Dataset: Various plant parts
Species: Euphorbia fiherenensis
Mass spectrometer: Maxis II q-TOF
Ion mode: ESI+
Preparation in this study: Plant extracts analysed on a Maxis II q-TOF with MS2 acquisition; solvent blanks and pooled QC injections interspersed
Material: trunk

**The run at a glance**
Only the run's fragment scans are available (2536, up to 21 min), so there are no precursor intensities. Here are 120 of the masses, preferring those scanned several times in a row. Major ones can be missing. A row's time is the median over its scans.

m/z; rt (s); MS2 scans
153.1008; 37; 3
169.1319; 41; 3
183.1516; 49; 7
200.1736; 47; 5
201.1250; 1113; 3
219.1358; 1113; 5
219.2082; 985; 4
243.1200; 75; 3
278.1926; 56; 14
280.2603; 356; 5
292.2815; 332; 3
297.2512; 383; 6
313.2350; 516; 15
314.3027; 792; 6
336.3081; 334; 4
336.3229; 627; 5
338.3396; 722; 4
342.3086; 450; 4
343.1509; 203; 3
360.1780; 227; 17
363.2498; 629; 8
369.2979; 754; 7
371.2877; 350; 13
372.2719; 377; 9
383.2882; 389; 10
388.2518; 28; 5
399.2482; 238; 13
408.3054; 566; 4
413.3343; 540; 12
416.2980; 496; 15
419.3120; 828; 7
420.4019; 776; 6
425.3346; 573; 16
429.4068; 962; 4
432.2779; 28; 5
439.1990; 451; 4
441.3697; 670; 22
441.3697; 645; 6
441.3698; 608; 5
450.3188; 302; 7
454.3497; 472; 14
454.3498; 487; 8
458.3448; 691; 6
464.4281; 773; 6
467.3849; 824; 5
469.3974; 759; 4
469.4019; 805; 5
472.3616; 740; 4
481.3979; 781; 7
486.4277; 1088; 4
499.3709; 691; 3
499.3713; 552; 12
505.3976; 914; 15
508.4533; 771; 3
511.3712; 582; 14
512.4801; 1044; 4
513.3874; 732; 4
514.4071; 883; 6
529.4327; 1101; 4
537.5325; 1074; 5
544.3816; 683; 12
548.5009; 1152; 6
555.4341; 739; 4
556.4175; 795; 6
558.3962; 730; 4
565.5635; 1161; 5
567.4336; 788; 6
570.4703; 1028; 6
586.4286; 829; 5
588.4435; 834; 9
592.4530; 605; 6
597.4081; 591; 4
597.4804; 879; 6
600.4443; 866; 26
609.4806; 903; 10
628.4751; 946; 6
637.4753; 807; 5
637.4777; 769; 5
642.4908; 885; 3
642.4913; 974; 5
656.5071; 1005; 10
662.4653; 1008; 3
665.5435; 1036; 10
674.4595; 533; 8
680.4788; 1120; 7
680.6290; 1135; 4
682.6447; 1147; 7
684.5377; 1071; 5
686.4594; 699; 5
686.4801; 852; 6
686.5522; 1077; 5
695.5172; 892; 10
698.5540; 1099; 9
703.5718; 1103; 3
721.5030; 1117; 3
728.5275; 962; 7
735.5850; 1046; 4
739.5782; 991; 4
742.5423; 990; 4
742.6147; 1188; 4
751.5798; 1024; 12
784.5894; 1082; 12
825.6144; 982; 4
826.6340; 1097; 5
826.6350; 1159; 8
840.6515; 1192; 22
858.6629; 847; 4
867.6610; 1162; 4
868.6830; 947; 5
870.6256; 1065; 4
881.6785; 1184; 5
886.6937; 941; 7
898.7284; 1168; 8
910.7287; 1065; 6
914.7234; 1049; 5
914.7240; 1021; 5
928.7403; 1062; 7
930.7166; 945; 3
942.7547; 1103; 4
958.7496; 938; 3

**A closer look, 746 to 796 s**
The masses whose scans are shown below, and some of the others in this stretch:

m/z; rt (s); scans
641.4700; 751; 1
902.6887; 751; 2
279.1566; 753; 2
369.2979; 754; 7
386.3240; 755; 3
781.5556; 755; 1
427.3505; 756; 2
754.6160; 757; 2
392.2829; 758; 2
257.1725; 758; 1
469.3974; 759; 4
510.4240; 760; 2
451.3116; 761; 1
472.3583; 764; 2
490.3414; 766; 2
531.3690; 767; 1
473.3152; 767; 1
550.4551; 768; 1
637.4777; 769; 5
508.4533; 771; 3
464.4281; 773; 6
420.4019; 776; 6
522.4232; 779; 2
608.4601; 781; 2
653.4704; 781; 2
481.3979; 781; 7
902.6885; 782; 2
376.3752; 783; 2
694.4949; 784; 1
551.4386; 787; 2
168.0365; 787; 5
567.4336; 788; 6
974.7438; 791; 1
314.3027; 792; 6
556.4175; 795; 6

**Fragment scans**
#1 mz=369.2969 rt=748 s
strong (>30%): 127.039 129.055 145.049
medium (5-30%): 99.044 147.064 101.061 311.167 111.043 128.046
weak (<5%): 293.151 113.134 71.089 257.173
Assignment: Ion C22H41O4+, likely [M+H]+ of C22H40O4; structure open. This scan alone may not settle the call. Estimated probability 0.83.
Peak assignments:
147.064 C6H11O4+
145.049 C6H9O4+
129.055 C6H9O3+
127.039 C6H7O3+
113.134 C8H17+
111.043 C6H7O2+
101.061 C5H9O2+
99.044 C5H7O2+

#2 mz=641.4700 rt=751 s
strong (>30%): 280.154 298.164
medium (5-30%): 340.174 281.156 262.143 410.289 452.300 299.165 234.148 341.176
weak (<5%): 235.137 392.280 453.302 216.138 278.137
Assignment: Tentative composition C35H65N2O8+. Estimated probability 0.53.
Peak assignments:
452.300 C25H42NO6+
410.289 C23H40NO5+
340.174 C17H26NO6+
298.164 C15H24NO5+
280.154 C15H22NO4+
262.143 C15H20NO3+
234.148 C14H20NO2+

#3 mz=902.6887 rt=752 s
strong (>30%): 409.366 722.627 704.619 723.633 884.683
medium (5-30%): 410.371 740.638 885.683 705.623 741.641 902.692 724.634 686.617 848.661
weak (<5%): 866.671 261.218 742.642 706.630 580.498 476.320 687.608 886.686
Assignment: Tentatively the lipid HexCer 44:2;O6 (C50H95NO12, [M+H]+). Estimated probability 0.58.
Peak assignments:
902.692 C50H96NO12+ precursor
884.683 C50H94NO11+ (loss of H2O)
866.671 C50H92NO10+ (loss of 2 H2O)
848.661 C50H90NO9+ (loss of 3 H2O)
740.638 C44H86NO7+
722.627 C44H84NO6+
704.619 C44H82NO5+
409.366 C26H49O3+
261.218 C18H29O+

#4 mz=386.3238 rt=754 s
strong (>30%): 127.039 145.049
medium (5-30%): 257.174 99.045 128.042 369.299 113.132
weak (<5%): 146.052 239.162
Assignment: Comes out with scan 1, and the two masses fit one molecule, C22H40O4, as [M+H]+ there and [M+NH4]+ here. The ion is then C22H44NO4+.
Peak assignments:
369.299 C22H41O4+ (loss of NH3)
257.174 C14H25O4+
145.049 C6H9O4+
127.039 C6H7O3+
113.132 C8H17+
99.045 C5H7O2+

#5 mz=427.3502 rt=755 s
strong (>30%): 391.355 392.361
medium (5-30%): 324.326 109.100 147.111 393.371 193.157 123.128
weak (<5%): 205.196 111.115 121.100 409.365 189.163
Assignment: Tentative composition C24H47N2O4+. This ion alone may not settle the call.

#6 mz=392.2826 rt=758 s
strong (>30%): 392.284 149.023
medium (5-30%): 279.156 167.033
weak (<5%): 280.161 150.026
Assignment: Formula candidates: C23H38NO4+ 0.15.

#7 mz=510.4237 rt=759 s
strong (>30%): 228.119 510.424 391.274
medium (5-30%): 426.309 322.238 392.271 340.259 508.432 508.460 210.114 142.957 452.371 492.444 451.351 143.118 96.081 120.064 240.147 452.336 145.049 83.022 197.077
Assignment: Precursor loses C3H9N to 451.351. Low-mass fragments fit 120.064 C4H10NO3+, 83.022 C3H3N2O+.

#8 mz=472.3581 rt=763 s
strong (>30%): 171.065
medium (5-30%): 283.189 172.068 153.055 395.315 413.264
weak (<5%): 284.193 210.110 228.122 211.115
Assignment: Tentative composition C26H50NO6+. Estimated probability 0.69.
Peak assignments:
395.315 C24H43O4+ (loss of C2H7NO2)
283.189 C16H27O4+
171.065 C8H11O4+
153.055 C8H9O3+

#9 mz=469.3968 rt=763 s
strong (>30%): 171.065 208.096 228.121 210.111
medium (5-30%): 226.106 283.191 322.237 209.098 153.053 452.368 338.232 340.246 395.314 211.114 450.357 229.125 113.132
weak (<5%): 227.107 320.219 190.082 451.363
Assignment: Tentative composition C27H53N2O4+. This scan alone may not settle the call. Estimated probability 0.72.
Peak assignments:
452.368 C27H50NO4+ (loss of NH3)
395.314 C24H43O4+ (loss of C3H10N2)
340.246 C19H34NO4+
283.191 C16H27O4+
228.121 C11H18NO4+
226.106 C11H16NO4+
210.111 C11H16NO3+
208.096 C11H14NO3+
171.065 C8H11O4+
153.053 C8H9O3+
113.132 C8H17+

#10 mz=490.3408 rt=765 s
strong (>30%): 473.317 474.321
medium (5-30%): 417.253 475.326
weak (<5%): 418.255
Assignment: Formula candidates: C31H44N3O2+ 0.47. Precursor loses NH3 to 473.317.

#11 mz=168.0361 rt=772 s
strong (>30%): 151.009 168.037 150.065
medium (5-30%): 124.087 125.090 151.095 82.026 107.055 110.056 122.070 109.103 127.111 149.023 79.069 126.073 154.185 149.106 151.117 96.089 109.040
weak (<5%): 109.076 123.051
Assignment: Precursor loses NH3 to 151.009.

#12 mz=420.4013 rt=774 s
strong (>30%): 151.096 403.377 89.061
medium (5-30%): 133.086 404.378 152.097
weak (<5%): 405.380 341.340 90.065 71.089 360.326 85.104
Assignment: Tentatively 2-[2-(2-octadecoxyethoxy)ethoxy]ethanol, CCCCCCCCCCCCCCCCCCOCCOCCOCCO or a related isomer (C24H50O4, [M+NH4]+). Estimated probability 0.50.
Peak assignments:
403.377 C24H51O4+ (loss of NH3)
341.340 C22H45O2+
151.096 C6H15O4+

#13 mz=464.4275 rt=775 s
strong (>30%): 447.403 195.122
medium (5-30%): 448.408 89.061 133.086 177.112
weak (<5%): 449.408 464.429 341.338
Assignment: Tentatively 2-[2-[2-(2-octadecoxyethoxy)ethoxy]ethoxy]ethanol, CCCCCCCCCCCCCCCCCCOCCOCCOCCOCCO or a related isomer (C26H54O5, [M+NH4]+). Estimated probability 0.51.
Peak assignments:
464.429 C26H58NO5+ precursor
447.403 C26H55O5+ (loss of NH3)
195.122 C8H19O5+
Ranked candidates for C26H54O5 [M+NH4]+:
0.40 2-[2-[2-(2-octadecoxyethoxy)ethoxy]ethoxy]ethanol, CCCCCCCCCCCCCCCCCCOCCOCCOCCOCCO
0.60 other

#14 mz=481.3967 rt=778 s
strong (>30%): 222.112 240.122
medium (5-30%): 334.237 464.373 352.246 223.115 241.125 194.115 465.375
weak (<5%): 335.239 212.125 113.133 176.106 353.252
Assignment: Ion C28H53N2O4+, likely [M+NH4]+ of C28H49NO4; structure open. Estimated probability 0.86. Class: Fatty Acyls.
Peak assignments:
464.373 C28H50NO4+ (loss of NH3)
352.246 C20H34NO4+
240.122 C12H18NO4+
222.112 C12H16NO3+
194.115 C11H16NO2+
113.133 C8H17+

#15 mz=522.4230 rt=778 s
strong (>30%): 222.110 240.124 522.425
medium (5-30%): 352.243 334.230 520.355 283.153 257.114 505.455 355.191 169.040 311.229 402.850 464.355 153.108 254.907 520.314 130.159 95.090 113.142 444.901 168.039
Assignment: Tentative composition C30H56N3O4+. This ion alone may not settle the call. Estimated probability 0.74.
Peak assignments:
522.425 C30H56N3O4+ precursor
352.243 C20H34NO4+
257.114 C16H17O3+
240.124 C12H18NO4+
222.110 C12H16NO3+
168.039 C6H6N3O3+
130.159 C8H20N+

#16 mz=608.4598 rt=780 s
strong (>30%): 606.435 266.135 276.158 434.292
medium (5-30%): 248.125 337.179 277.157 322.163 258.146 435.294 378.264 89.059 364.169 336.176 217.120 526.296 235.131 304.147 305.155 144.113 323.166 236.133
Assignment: Tentative composition C34H62N3O6+. This ion alone may not settle the call. Estimated probability 0.65.
Peak assignments:
434.292 C25H40NO5+
378.264 C22H36NO4+
322.163 C17H24NO5+
305.155 C21H21O2+
266.135 C9H20N3O6+
144.113 C6H14N3O+

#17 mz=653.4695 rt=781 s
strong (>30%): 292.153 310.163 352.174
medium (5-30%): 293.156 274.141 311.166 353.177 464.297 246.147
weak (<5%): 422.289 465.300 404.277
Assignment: Ion C36H65N2O8+, likely [M+NH4]+ of C36H61NO8; structure open. Estimated probability 0.72.
Peak assignments:
464.297 C26H42NO6+
352.174 C18H26NO6+
310.163 C16H24NO5+
292.153 C16H22NO4+
246.147 C15H20NO2+

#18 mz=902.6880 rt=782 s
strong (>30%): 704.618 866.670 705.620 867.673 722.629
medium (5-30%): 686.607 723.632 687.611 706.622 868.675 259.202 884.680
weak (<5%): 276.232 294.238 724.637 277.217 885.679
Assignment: Precursor loses 2 H2O to 866.670, C6H12O6 to 722.629.

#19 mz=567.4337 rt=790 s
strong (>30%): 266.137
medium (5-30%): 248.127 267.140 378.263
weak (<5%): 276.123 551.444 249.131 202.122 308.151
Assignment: Ion C32H59N2O6+, likely [M+NH4]+ of C32H55NO6; structure open. Estimated probability 0.74.
Peak assignments:
378.263 C22H36NO4+
276.123 C15H18NO4+
266.137 C14H20NO4+
248.127 C14H18NO3+

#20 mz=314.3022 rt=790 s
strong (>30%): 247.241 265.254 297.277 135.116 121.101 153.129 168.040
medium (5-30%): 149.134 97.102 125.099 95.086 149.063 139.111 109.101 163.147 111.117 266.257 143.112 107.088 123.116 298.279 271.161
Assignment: Tentatively the lipid FA 18:1 methyl ester (C19H36O2, [M+NH4]+). This scan alone may not settle the call. Estimated probability 0.57.
Peak assignments:
297.277 C19H37O2+ (loss of NH3)
265.254 C18H33O+
247.241 C18H31+
163.147 C12H19+
153.129 C10H17O+
149.134 C11H17+
139.111 C9H15O+
135.116 C10H15+
123.116 C9H15+
121.101 C9H13+
111.117 C8H15+
109.101 C8H13+
97.102 C7H13+
95.086 C7H11+

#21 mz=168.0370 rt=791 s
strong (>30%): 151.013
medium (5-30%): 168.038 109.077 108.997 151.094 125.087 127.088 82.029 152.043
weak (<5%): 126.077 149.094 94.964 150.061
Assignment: Formula candidates: C4H7N3NaO3+ 0.09.

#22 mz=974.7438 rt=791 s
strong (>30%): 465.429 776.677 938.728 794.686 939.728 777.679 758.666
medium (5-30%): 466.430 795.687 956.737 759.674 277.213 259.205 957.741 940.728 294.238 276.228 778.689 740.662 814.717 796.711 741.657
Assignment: Likely the lipid Hex2Cer 42:1;O2 (C54H103NO13, [M+H]+). Estimated probability 0.74.
Peak assignments:
956.737 C54H102NO12+ (loss of H2O)
938.728 C54H100NO11+ (loss of 2 H2O)
796.711 C52H94NO4+
794.686 C48H92NO7+
778.689 C48H92NO6+
776.677 C48H90NO6+
759.674 C45H91O8+
741.657 C45H89O7+
465.429 C30H57O3+
277.213 C18H29O2+
259.205 C18H27O+

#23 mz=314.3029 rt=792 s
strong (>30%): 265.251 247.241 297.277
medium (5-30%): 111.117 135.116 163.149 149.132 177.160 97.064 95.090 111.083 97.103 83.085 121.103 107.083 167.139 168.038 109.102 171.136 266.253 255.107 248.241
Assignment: Ion C19H40NO2+, likely [M+NH4]+ of C19H36O2; structure open. Estimated probability 0.92.
Peak assignments:
297.277 C19H37O2+ (loss of NH3)
265.251 C18H33O+
247.241 C18H31+
171.136 C10H19O2+
163.149 C12H19+
149.132 C11H17+
135.116 C10H15+
111.117 C8H15+
109.102 C8H13+
97.103 C7H13+
97.064 C6H9O+
83.085 C6H11+

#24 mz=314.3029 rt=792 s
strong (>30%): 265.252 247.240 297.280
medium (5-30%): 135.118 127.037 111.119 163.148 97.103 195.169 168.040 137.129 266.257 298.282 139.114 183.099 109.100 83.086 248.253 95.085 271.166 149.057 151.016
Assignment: Ion C19H40NO2+, likely [M+NH4]+ of C19H36O2; structure open. Estimated probability 0.90.
Peak assignments:
297.280 C19H37O2+ (loss of NH3)
265.252 C18H33O+
247.240 C18H31+
163.148 C12H19+
135.118 C10H15+
109.100 C8H13+
97.103 C7H13+
95.085 C7H11+
83.086 C6H11+

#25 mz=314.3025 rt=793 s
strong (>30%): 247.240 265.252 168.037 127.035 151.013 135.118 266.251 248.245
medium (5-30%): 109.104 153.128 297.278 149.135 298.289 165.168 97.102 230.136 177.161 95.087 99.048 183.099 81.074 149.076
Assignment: The ion is C19H40NO2+. This scan alone may not settle the call. Some main peaks are unassigned, so the spectrum may be mixed.

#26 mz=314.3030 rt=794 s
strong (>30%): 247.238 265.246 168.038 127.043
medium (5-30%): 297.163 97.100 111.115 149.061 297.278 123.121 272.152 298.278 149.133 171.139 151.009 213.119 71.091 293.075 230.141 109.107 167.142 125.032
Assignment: The ion is C19H40NO2+. This scan alone may not settle the call. Some main peaks are unassigned, so the spectrum may be mixed.

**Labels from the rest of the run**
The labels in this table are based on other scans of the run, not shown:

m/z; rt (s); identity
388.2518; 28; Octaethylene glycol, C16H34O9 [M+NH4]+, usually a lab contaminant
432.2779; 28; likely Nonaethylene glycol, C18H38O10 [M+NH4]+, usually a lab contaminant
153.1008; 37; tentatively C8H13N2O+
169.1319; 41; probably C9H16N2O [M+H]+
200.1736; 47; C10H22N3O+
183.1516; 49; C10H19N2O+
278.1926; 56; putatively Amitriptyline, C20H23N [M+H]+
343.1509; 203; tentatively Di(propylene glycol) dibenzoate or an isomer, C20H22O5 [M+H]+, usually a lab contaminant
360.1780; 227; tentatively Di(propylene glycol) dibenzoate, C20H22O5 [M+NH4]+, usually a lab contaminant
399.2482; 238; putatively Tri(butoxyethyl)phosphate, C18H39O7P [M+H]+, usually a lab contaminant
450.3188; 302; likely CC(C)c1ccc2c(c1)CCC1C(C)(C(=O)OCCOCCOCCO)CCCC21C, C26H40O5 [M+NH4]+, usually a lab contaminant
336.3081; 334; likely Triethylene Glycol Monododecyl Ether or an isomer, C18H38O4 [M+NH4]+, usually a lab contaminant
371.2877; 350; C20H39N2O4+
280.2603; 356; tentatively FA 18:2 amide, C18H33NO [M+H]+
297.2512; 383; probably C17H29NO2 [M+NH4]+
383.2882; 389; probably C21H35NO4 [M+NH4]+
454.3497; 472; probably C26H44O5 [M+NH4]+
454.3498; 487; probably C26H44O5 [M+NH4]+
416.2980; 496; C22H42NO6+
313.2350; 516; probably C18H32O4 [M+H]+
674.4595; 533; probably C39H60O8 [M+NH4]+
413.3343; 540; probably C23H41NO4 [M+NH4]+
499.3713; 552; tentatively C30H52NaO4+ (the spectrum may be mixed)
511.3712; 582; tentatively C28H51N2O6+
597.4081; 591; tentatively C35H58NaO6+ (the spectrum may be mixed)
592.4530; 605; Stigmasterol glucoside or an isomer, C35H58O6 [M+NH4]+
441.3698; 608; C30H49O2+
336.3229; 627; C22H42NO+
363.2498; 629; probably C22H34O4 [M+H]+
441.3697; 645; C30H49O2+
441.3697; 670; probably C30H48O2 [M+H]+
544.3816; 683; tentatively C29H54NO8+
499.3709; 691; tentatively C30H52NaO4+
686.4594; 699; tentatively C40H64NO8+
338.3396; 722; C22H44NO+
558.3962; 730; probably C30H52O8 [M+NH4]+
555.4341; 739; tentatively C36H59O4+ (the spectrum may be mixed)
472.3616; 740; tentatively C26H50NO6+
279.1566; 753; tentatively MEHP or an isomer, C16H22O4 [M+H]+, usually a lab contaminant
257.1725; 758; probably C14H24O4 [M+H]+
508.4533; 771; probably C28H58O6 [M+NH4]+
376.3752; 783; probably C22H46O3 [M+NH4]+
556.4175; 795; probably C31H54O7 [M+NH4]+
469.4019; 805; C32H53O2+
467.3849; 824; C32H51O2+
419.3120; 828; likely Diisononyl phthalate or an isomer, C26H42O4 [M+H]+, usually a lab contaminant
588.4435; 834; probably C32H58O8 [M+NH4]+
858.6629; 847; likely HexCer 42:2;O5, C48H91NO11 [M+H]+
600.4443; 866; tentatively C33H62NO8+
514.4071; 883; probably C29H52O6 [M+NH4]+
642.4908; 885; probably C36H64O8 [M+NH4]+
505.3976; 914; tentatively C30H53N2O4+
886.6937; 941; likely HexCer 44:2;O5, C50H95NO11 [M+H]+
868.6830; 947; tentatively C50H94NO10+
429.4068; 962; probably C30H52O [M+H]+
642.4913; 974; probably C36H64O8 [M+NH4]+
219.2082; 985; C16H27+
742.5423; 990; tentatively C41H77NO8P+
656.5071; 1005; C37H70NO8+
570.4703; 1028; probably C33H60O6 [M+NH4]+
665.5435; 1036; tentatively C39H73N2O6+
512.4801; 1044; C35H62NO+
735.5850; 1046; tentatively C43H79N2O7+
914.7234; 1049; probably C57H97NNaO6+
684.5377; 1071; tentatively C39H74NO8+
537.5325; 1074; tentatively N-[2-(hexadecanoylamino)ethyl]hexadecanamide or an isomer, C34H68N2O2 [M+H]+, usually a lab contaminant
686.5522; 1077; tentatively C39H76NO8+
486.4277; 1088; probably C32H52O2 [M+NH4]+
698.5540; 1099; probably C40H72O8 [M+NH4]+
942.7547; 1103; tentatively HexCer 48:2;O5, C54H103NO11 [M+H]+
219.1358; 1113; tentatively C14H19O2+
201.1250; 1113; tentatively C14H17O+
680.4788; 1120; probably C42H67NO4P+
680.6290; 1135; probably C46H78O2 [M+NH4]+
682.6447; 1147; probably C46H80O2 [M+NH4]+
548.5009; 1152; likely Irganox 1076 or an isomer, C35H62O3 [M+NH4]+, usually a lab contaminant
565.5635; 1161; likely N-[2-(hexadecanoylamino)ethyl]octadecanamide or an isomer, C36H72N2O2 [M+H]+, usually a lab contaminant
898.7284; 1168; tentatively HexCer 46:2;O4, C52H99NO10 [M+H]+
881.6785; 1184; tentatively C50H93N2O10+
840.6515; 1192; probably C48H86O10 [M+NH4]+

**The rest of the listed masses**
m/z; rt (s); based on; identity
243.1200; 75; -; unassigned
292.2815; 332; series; probably an ethoxylated polymer, in a series 44.026 Da apart in neutral mass
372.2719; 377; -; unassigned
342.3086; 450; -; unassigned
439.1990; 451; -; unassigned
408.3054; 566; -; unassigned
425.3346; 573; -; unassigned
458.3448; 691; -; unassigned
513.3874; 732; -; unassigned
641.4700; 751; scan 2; tentatively C35H65N2O8+
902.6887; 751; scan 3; tentatively HexCer 44:2;O6, C50H95NO12 [M+H]+
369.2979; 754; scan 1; probably C22H40O4 [M+H]+
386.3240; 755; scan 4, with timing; probably [M+NH4]+ of the molecule that gives 369.2979 (C22H40O4)
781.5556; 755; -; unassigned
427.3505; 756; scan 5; tentatively C24H47N2O4+
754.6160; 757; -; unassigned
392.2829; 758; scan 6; unassigned
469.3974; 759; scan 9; tentatively C27H53N2O4+
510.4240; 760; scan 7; unassigned
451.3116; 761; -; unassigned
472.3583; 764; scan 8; tentatively C26H50NO6+
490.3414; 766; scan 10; unassigned
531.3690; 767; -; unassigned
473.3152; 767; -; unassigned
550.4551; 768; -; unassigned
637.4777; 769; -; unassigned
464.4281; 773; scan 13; tentatively 2-[2-[2-(2-octadecoxyethoxy)ethoxy]ethoxy]ethanol or an isomer, C26H54O5 [M+NH4]+, usually a lab contaminant
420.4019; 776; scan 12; tentatively 2-[2-(2-octadecoxyethoxy)ethoxy]ethanol or an isomer, C24H50O4 [M+NH4]+, usually a lab contaminant
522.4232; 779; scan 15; tentatively C30H56N3O4+
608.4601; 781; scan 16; tentatively C34H62N3O6+
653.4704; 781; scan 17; probably C36H61NO8 [M+NH4]+
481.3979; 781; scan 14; probably C28H49NO4 [M+NH4]+
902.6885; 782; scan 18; unassigned
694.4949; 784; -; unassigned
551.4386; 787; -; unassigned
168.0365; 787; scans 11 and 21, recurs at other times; unassigned (perhaps background, or a peak's tail)
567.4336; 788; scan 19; probably C32H55NO6 [M+NH4]+
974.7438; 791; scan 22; likely Hex2Cer 42:1;O2, C54H103NO13 [M+H]+
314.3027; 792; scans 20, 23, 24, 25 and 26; tentatively FA 18:1 methyl ester, C19H36O2 [M+NH4]+
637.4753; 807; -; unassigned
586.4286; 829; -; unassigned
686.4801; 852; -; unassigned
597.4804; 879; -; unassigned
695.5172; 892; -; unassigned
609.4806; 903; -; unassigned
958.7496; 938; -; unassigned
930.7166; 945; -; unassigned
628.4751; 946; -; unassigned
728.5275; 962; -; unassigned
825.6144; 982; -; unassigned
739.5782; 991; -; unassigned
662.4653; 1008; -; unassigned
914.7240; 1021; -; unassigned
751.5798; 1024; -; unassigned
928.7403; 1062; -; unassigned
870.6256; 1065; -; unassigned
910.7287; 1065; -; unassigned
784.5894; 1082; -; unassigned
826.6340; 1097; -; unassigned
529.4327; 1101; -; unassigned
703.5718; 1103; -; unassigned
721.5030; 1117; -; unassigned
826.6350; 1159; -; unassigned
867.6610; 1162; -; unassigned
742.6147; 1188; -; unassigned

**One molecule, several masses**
- At 754 s, 2 masses probably come from one molecule, C22H40O4: 369.2979 [M+H]+ and 386.3240 [M+NH4]+.